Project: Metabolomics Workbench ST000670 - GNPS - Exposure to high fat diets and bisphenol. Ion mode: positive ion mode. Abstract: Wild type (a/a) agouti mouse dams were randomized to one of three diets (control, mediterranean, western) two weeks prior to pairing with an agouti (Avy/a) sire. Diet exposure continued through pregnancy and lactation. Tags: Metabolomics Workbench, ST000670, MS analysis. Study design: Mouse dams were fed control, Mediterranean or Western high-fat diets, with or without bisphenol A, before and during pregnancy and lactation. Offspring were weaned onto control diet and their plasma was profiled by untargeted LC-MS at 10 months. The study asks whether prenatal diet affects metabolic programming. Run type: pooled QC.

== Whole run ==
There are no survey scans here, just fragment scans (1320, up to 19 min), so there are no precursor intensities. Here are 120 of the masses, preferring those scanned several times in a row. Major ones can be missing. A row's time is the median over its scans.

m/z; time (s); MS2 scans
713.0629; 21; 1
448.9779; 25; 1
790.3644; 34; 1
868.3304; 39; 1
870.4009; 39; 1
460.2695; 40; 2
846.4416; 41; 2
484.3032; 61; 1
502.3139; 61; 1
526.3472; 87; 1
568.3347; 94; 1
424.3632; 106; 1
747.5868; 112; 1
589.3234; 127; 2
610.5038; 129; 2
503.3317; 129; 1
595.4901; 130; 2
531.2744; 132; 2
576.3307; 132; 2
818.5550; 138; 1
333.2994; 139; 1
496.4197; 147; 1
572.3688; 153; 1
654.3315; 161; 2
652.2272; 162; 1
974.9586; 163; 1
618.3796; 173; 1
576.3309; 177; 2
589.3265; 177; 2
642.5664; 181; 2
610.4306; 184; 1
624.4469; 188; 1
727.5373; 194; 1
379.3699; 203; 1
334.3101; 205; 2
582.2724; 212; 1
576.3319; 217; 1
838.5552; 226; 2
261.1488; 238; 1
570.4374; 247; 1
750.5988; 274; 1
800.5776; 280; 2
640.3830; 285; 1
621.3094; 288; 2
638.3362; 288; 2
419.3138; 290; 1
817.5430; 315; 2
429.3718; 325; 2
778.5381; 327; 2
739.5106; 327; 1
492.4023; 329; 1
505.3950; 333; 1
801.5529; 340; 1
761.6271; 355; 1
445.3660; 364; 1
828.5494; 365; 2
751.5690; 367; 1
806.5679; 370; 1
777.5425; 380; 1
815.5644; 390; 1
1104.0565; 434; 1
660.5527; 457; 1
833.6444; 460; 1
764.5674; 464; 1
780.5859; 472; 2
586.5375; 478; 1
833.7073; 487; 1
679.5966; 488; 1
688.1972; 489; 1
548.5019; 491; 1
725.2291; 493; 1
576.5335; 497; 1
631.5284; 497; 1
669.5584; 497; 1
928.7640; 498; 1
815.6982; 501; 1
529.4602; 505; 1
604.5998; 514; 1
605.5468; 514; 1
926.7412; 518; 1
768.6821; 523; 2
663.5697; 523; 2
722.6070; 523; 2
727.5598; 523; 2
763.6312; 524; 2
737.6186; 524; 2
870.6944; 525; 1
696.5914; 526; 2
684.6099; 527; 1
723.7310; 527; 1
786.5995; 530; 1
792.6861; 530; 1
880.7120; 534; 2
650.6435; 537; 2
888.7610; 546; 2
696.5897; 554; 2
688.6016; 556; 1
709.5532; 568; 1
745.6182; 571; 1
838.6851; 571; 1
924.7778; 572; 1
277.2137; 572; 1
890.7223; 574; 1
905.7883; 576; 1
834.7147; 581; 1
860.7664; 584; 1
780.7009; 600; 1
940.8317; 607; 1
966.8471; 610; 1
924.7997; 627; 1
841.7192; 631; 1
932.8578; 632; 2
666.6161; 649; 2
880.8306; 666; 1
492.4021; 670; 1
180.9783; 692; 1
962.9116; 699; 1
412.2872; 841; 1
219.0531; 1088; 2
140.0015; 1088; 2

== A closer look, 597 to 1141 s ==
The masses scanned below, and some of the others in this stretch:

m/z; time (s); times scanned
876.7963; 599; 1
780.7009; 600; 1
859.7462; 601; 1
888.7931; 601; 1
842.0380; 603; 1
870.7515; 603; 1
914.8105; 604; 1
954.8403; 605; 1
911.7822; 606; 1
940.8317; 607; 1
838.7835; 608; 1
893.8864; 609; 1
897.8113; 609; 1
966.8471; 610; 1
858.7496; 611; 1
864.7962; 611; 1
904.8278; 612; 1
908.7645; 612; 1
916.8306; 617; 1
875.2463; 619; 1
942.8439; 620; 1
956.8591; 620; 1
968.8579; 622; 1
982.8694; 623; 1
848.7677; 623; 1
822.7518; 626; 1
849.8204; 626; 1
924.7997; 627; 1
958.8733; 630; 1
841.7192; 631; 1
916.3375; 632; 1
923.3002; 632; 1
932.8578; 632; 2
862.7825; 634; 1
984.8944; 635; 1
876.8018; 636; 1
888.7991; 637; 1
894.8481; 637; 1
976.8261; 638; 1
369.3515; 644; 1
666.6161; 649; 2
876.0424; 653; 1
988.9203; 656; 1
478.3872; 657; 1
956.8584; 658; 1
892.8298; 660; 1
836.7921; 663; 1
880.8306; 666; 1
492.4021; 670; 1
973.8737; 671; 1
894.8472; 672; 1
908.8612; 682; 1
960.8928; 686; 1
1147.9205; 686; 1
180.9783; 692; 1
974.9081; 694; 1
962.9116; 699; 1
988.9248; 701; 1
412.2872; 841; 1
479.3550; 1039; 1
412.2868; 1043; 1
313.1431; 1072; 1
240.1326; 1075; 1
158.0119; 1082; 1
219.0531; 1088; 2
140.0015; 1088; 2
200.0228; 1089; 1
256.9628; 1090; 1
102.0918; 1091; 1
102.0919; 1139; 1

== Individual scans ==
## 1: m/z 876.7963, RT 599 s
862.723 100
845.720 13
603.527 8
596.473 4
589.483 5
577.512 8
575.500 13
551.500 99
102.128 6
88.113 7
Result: By mass alone: 102.128 C6H16N+, 88.113 C5H14N+.

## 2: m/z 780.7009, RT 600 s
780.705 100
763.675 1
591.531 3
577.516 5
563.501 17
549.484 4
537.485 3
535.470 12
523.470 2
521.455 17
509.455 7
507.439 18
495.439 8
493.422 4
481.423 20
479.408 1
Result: C48H94NO6+; most likely C48H90O6 as [M+NH4]+. No structure assigned. (p = 1.00). Likely class: Glycerolipids.
Peak assignments:
  479.408 = C30H55O4+
  481.423 = C30H57O4+
  495.439 = C31H59O4+
  507.439 = C32H59O4+
  509.455 = C32H61O4+
  521.455 = C33H61O4+
  523.470 = C33H63O4+
  535.470 = C34H63O4+
  537.485 = C34H65O4+
  563.501 = C36H67O4+
  577.516 = C37H69O4+
  780.705 = C48H94NO6+ (precursor)

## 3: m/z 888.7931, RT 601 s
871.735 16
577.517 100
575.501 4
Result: C56H106NO6+; most likely C56H102O6 as [M+NH4]+. No structure assigned. (p = 0.91).
Peak assignments:
  575.501 = C37H67O4+
  577.517 = C37H69O4+

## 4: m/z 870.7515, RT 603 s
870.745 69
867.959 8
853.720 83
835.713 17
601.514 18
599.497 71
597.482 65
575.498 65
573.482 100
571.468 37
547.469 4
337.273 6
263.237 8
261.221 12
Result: Formula only (level 4): ion C55H100NO6+; adduct uncertain.
Peak assignments:
  261.221 = C18H29O+
  263.237 = C18H31O+
  337.273 = C21H37O3+
  547.469 = C35H63O4+

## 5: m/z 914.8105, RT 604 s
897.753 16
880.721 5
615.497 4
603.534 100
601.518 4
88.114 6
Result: C58H108NO6+; most likely C58H104O6 as [M+NH4]+. No structure assigned. (p = 0.99). Likely class: Glycerolipids.
Peak assignments:
  601.518 = C39H69O4+
  603.534 = C39H71O4+
  615.497 = C39H67O5+

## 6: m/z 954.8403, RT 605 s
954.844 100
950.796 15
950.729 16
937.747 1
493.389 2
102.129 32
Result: Best ion formula, uncertain: C61H112NO6+. This scan alone may not settle the call. (p = 0.69).
Peak assignments:
  493.389 = C30H53O5+
  954.844 = C61H112NO6+ (precursor)

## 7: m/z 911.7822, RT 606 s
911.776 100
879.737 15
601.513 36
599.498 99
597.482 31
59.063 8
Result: Best ion formula, uncertain: C57H103N2O6+. Another ion of the same compound would help confirm this. (p = 0.56).
Peak assignments:
  597.482 = C34H65N2O6+
  599.498 = C34H67N2O6+
  601.513 = C34H69N2O6+
  879.737 = C56H97NO6+•
  911.776 = C57H103N2O6+ (precursor)

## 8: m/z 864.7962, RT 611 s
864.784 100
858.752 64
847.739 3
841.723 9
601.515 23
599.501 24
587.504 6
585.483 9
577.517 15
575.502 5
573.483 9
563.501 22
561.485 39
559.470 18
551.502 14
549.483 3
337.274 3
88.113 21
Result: Best ion formula, uncertain: C54H106NO6+. This spectrum alone may not be enough to confirm it.

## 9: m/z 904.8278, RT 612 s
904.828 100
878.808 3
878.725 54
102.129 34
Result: Composition C57H110NO6+; not identified further. This scan alone may not settle the call.

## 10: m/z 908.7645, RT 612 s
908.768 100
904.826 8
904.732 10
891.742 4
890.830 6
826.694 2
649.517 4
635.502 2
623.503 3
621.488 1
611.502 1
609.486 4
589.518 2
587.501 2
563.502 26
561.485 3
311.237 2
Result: triacylglycerol; TG 55:7; C58H98O6; [M+NH4]+.
Peak assignments:
  311.237 = C22H31O+
  561.485 = C36H65O4+
  563.502 = C36H67O4+
  587.501 = C38H67O4+
  589.518 = C38H69O4+
  609.486 = C40H65O4+
  611.502 = C40H67O4+
  621.488 = C41H65O4+
  623.503 = C41H67O4+
  635.502 = C42H67O4+
  649.517 = C43H69O4+
  826.694 = C52H92NO6+ (loss of C6H10)
  891.742 = C58H99O6+ (loss of NH3)
  908.768 = C58H102NO6+ (precursor)

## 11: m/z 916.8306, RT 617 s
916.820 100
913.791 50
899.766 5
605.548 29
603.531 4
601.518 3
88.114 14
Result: Best ion formula, uncertain: C58H110NO6+.

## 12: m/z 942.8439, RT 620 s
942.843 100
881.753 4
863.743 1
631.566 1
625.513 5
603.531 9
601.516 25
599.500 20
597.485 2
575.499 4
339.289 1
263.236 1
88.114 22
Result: Best ion formula, uncertain: C60H112NO6+. This scan alone may not settle the call.

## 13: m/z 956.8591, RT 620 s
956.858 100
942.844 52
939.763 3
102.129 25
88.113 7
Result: Best ion formula, uncertain: C61H114NO6+. This scan alone may not settle the call. (p = 0.79).
Peak assignments:
  942.844 = C60H112NO6+ (loss of CH2)
  956.858 = C61H114NO6+ (precursor)

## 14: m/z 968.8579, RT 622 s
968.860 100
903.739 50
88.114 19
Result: Best ion formula, uncertain: C62H114NO6+.

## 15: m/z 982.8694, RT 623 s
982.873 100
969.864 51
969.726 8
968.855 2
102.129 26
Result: Best ion formula, uncertain: C63H114NO6+. What was isolated is the M+2 isotope of that ion.

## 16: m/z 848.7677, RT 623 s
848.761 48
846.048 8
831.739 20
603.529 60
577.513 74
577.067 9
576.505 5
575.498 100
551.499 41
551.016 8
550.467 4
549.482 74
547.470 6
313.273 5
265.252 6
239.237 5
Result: Composition C53H102NO6+; not identified further. This scan alone may not settle the call.

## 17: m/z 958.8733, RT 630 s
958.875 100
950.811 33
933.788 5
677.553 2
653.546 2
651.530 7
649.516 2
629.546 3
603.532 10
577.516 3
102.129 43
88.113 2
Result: Best ion formula, uncertain: C61H116NO6+. (p = 0.61).
Peak assignments:
  577.516 = C37H69O4+
  603.532 = C39H71O4+
  958.875 = C61H116NO6+ (precursor)

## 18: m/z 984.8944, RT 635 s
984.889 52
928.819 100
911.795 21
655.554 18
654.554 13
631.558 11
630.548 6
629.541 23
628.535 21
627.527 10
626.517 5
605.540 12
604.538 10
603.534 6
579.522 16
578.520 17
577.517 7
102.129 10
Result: Composition C63H118NO6+; not identified further.

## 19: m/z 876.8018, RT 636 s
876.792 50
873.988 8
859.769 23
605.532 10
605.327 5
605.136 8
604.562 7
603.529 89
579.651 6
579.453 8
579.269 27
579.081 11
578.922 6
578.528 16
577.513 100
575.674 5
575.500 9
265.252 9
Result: Composition C55H106NO6+; not identified further. This scan alone may not settle the call.

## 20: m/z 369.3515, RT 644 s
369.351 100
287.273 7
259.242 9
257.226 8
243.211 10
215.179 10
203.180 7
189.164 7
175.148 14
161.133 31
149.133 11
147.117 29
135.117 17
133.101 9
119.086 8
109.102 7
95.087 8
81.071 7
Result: Composition C27H45+; not identified further. (p = 1.00). Likely class: Steroids and steroid derivatives.
Peak assignments:
  109.102 = C8H13+
  119.086 = C9H11+
  133.101 = C10H13+
  135.117 = C10H15+
  147.117 = C11H15+
  149.133 = C11H17+
  161.133 = C12H17+
  175.148 = C13H19+
  189.164 = C14H21+
  203.180 = C15H23+
  215.179 = C16H23+
  243.211 = C18H27+
  257.226 = C19H29+
  259.242 = C19H31+
  287.273 = C21H35+ (loss of C6H10)
  369.351 = C27H45+ (precursor)

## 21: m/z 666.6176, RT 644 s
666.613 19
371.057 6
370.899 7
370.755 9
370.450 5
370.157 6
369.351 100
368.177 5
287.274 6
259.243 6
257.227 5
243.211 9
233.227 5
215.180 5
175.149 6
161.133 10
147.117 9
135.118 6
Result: cholesteryl ester; CE 18:2; C45H76O2; [M+NH4]+. Double-bond position and branching are not determined.
Peak assignments:
  135.118 = C10H15+
  147.117 = C11H15+
  161.133 = C12H17+
  175.149 = C13H19+
  215.180 = C16H23+
  233.227 = C17H29+
  243.211 = C18H27+
  257.227 = C19H29+
  259.243 = C19H31+
  287.274 = C21H35+
  369.351 = C27H45+
  666.613 = C45H80NO2+ (precursor)

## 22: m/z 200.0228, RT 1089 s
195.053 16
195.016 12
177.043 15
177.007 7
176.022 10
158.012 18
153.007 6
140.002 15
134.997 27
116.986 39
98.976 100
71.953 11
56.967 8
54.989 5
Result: Reads as calcium adduct ion (CaC6H10NO4+). (p = 0.80)

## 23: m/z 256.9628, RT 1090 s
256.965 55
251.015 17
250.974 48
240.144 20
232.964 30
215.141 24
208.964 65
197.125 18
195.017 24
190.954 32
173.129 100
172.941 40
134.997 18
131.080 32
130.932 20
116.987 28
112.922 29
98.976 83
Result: Unknown.

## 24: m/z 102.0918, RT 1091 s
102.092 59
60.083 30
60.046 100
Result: Best ion formula, uncertain: C5H12NO+.

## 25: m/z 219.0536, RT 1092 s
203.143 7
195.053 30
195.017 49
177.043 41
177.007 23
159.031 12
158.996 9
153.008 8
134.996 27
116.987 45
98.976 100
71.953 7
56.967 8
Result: Precursor loses C2H2O to 177.043, C3H6 to 177.007.

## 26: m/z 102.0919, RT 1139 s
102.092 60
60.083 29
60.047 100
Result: Best ion formula, uncertain: C5H12NO+.

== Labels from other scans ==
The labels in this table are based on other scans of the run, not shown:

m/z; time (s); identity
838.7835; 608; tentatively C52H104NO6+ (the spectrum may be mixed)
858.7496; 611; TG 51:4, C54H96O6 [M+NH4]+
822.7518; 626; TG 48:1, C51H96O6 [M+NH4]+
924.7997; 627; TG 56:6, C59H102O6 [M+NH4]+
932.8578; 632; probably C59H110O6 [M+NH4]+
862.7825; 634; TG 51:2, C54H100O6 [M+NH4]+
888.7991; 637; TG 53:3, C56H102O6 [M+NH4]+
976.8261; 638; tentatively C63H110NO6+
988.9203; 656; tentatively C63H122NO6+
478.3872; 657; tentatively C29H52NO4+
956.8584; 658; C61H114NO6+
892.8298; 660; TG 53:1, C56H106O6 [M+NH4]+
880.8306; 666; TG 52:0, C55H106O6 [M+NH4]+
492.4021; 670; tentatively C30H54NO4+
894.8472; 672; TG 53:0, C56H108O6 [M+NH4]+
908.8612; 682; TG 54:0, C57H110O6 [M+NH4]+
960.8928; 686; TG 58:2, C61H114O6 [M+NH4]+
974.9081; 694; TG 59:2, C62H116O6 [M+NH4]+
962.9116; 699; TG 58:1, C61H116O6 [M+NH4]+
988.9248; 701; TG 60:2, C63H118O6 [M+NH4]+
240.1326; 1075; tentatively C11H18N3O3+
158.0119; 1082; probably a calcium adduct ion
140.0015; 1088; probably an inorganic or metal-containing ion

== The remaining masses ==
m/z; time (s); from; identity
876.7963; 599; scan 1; not assigned
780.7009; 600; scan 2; probably C48H90O6 [M+NH4]+
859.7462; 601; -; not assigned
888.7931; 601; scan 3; probably C56H102O6 [M+NH4]+
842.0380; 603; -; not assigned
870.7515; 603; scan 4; C55H100NO6+
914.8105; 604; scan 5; probably C58H104O6 [M+NH4]+
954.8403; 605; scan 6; tentatively C61H112NO6+
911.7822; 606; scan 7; tentatively C57H103N2O6+
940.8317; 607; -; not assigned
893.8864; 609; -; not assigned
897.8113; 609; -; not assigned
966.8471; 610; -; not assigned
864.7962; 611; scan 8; tentatively C54H106NO6+
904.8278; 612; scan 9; probably C57H110NO6+
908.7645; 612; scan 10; TG 55:7, C58H98O6 [M+NH4]+
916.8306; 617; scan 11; tentatively C58H110NO6+
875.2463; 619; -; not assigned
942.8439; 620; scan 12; tentatively C60H112NO6+
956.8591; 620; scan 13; tentatively C61H114NO6+
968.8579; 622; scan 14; tentatively C62H114NO6+
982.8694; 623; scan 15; perhaps an isotope peak of C63H114NO6+
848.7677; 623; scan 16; probably C53H102NO6+
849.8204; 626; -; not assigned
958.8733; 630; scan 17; tentatively C61H116NO6+
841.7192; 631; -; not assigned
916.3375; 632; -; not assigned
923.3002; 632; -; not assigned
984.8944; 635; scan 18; probably C63H118NO6+
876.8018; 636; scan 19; probably C55H106NO6+
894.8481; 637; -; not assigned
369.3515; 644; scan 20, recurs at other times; C27H45+ (perhaps background, or a peak's tail)
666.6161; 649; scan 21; CE 18:2, C45H76O2 [M+NH4]+
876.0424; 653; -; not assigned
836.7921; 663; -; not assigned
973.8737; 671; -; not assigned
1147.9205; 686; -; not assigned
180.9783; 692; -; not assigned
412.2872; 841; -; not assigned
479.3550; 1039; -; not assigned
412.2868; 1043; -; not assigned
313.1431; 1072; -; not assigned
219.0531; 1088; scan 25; not assigned
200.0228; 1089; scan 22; probably a calcium adduct ion
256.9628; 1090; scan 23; not assigned
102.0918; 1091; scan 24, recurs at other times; tentatively C5H12NO+ (perhaps background, or a peak's tail)
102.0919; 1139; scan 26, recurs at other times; tentatively C5H12NO+ (perhaps background, or a peak's tail)